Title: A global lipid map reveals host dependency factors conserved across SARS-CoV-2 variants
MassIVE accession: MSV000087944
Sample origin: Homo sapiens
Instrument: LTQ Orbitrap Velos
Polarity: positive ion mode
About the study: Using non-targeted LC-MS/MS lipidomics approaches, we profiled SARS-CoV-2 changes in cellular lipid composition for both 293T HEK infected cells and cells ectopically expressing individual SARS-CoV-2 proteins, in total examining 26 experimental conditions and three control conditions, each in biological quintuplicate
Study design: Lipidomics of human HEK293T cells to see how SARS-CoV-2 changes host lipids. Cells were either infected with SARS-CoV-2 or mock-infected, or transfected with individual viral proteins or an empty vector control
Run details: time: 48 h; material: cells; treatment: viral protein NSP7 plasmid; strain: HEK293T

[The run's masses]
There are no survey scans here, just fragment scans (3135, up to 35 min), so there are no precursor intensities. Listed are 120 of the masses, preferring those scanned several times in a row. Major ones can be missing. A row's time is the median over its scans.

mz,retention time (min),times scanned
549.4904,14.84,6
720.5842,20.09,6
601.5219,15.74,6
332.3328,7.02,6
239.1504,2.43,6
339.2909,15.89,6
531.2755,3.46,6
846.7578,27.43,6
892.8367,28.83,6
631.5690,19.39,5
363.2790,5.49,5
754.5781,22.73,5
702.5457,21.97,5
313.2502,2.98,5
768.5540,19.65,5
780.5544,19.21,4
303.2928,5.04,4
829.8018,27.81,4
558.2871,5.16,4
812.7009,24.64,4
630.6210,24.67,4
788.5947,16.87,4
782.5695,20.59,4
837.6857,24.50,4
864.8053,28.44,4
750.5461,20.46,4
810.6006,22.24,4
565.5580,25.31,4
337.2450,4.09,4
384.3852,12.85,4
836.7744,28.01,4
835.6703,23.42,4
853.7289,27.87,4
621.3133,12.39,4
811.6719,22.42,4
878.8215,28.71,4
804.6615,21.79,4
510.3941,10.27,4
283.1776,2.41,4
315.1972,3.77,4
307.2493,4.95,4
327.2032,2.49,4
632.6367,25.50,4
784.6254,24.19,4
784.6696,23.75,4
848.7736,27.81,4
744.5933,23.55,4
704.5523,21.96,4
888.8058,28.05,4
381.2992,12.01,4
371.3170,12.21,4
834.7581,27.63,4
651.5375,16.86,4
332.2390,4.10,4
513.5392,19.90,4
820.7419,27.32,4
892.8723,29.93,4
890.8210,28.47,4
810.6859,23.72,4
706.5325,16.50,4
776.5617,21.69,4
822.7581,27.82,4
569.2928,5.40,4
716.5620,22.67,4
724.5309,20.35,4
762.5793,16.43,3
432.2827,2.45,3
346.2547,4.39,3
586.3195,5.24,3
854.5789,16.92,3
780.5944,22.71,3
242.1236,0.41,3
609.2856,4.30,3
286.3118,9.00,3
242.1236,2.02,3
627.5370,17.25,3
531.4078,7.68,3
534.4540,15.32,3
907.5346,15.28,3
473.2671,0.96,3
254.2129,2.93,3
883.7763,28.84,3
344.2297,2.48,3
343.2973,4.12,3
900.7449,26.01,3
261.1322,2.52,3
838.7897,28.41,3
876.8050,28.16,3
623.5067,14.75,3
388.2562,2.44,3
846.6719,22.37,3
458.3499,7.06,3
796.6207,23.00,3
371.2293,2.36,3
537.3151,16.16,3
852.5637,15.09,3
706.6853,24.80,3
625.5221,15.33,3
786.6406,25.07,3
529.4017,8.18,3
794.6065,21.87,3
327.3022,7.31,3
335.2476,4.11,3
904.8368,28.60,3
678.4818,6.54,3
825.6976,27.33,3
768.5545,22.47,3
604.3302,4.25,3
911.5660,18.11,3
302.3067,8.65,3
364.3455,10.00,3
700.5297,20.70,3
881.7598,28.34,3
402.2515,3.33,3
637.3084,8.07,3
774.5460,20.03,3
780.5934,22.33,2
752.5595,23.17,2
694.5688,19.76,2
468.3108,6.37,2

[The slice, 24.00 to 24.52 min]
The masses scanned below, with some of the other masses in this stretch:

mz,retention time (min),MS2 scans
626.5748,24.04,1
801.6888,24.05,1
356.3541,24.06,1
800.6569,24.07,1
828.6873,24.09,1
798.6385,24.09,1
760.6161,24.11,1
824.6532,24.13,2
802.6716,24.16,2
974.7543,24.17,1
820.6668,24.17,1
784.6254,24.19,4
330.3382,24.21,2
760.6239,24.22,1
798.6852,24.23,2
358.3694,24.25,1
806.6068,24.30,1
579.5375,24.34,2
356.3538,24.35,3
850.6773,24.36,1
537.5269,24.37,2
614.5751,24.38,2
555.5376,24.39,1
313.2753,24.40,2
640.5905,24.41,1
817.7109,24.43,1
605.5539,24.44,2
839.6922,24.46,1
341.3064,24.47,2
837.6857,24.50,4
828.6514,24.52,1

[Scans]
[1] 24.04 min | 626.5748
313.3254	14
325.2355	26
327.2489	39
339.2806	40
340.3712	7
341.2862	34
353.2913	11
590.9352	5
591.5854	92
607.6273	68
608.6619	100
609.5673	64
Ion formula probably C38H76NO5+. A better scan would help confirm this. Some main peaks are unassigned, so the spectrum may be mixed.

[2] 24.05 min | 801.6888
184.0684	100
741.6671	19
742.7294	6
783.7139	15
Ion formula probably C46H94N2O6P+.

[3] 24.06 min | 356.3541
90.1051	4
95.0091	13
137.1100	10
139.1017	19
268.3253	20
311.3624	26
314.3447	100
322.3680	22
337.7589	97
Ion formula C22H46NO2+; adduct and structure open. Some main peaks are unassigned, so the spectrum may be mixed.

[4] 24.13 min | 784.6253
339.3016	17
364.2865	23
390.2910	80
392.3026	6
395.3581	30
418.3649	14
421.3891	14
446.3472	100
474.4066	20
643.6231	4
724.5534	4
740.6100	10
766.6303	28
Ion formula probably C45H87NO7P+. A better scan would help confirm this.

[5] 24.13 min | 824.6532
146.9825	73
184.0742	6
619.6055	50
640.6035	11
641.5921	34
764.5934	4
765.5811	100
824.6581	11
Ion formula probably C46H92NNaO7P+. Estimated probability 0.64. Likely class: Glycerophospholipids.
Peak assignments: 824.6581 C46H92NNaO7P+ (precursor); 765.5811 C43H83NaO7P+ loss of C3H9N; 641.5921 C43H77O3+; 640.6035 C41H79NNaO2+; 146.9825 C2H5NaO4P+

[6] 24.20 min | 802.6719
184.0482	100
Ion formula probably C46H93NO7P+. A better scan would help confirm this.

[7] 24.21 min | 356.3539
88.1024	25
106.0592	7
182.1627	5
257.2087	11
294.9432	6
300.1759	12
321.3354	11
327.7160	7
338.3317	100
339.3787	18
Ion formula probably C22H46NO2+. Some main peaks are unassigned, so the spectrum may be mixed.

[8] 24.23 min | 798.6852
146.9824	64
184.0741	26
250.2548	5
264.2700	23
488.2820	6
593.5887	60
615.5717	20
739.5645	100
Ion formula probably C47H92NO8+. A better scan would help confirm this.

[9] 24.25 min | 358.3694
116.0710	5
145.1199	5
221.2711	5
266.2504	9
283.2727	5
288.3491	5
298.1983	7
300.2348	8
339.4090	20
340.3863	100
Ion formula probably C22H48NO2+.

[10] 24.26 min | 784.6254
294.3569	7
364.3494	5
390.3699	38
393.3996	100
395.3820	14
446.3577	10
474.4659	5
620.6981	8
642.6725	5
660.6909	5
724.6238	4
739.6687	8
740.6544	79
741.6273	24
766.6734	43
Tentatively the lipid PE 40:1 (C45H88NO8P, [M+H-H2O]+).

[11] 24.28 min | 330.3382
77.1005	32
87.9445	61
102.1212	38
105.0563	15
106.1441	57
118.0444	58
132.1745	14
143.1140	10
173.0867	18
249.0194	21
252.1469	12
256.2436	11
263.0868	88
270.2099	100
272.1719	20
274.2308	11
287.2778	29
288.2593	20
Ion formula probably C20H44NO2+. Some main peaks are unassigned, so the spectrum may be mixed.

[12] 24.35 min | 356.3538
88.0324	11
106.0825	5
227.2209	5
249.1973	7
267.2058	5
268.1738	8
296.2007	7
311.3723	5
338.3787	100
Ion formula C22H46NO2+; adduct and structure open. Some main peaks are unassigned, so the spectrum may be mixed.

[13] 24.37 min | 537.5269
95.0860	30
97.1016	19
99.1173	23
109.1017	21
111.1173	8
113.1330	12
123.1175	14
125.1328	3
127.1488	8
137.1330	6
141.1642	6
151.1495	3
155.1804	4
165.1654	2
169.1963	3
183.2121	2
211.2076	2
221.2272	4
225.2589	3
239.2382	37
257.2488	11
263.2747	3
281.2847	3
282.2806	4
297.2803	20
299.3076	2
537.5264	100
Candidate ion formulas, none certain: C35H69O3+ 0.90. Top candidate: [M+H]+ of C35H68O3. If C35H69O3+: assigned ions: 297.2803 C19H37O2+, 281.2847 C19H37O+, 263.2747 C19H35+, 257.2488 C16H33O2+, 239.2382 C16H31O+, 225.2589 C16H33+, 221.2272 C16H29+, 211.2076 C14H27O+, 183.2121 C13H27+, 169.1963 C12H25+, 165.1654 C12H21+, 155.1804 C11H23+, 151.1495 C11H19+, 141.1642 C10H21+, 137.1330 C10H17+, 127.1488 C9H19+, 125.1328 C9H17+, 123.1175 C9H15+, 113.1330 C8H17+, 111.1173 C8H15+, 109.1017 C8H13+, 99.1173 C7H15+, 97.1016 C7H13+, 95.0860 C7H11+. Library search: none.

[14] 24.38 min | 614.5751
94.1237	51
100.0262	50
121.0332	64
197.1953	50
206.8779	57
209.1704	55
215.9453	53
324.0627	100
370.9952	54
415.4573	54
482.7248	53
Ion formula probably C37H76NO5+. A better scan would help confirm this.

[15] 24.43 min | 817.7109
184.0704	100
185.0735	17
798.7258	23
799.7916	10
Ion formula probably C47H96N2O6P+. The selected precursor is its M+2 isotope peak.

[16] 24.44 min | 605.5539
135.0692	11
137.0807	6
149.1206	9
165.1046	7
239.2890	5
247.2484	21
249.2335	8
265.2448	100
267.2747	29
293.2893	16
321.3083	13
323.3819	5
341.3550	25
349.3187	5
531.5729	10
Ion formula probably C39H73O4+. A better scan would help confirm this. Some main peaks are unassigned, so the spectrum may be mixed.

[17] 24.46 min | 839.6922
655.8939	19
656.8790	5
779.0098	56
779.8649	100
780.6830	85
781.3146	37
Ion formula C47H95N2NaO6P+; adduct and structure open. The selected precursor is its M+2 isotope peak.

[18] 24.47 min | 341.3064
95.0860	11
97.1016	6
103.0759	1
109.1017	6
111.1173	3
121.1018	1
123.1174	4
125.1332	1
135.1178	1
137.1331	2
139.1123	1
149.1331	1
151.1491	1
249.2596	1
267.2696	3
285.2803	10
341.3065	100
Ion formula C21H41O3+; adduct and structure open. Estimated probability 1.00.
Peak assignments: 341.3065 C21H41O3+ (precursor); 285.2803 C18H37O2+ loss of C3H4O; 267.2696 C18H35O+ loss of C3H6O2; 249.2596 C18H33+ loss of C3H8O3; 151.1491 C11H19+; 149.1331 C11H17+; 139.1123 C9H15O+; 137.1331 C10H17+; 135.1178 C10H15+; 125.1332 C9H17+; 123.1174 C9H15+; 121.1018 C9H13+; 111.1173 C8H15+; 109.1017 C8H13+; 103.0759 C5H11O2+; 97.1016 C7H13+; 95.0860 C7H11+

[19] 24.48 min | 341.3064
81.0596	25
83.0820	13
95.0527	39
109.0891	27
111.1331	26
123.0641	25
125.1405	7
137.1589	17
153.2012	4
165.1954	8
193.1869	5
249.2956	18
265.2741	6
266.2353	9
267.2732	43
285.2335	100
Ion formula C21H41O3+; adduct and structure open. A better scan would help confirm this. Some main peaks are unassigned, so the spectrum may be mixed.

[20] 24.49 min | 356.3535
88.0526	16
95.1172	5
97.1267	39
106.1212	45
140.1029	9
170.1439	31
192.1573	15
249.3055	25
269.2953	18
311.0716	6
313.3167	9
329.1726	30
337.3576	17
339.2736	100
Ion formula probably C22H46NO2+. Some main peaks are unassigned, so the spectrum may be mixed.

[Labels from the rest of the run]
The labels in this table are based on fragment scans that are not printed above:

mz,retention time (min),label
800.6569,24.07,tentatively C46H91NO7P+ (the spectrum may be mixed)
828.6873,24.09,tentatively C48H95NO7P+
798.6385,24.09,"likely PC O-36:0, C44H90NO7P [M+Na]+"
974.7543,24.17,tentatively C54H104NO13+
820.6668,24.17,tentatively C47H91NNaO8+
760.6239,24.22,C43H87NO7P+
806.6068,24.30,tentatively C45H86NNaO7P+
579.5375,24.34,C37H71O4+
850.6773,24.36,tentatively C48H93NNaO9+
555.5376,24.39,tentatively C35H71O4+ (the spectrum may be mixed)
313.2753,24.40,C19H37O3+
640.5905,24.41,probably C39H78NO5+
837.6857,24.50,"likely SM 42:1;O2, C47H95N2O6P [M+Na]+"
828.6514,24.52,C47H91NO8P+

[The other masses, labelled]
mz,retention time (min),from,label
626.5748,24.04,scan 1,tentatively C38H76NO5+ (the spectrum may be mixed)
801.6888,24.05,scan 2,tentatively C46H94N2O6P+
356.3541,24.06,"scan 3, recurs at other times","probably C22H46NO2+ (the spectrum may be mixed) (perhaps background, or a peak's tail)"
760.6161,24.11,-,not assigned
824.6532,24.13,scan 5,tentatively C46H92NNaO7P+
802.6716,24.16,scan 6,tentatively C46H93NO7P+
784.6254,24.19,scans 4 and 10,"tentatively PE 40:1, C45H88NO8P [M+H-H2O]+"
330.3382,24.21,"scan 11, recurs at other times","tentatively C20H44NO2+ (the spectrum may be mixed) (perhaps background, or a peak's tail)"
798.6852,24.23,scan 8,tentatively C47H92NO8+
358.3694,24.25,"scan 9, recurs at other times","tentatively C22H48NO2+ (perhaps background, or a peak's tail)"
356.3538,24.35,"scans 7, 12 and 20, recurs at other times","tentatively C22H46NO2+ (the spectrum may be mixed) (perhaps background, or a peak's tail)"
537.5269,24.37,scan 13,not assigned
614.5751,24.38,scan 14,tentatively C37H76NO5+
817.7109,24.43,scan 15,perhaps an isotope peak of C47H96N2O6P+
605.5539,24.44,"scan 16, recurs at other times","tentatively C39H73O4+ (the spectrum may be mixed) (perhaps background, or a peak's tail)"
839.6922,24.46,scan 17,perhaps an isotope peak of C47H95N2NaO6P+
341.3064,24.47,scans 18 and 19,C21H41O3+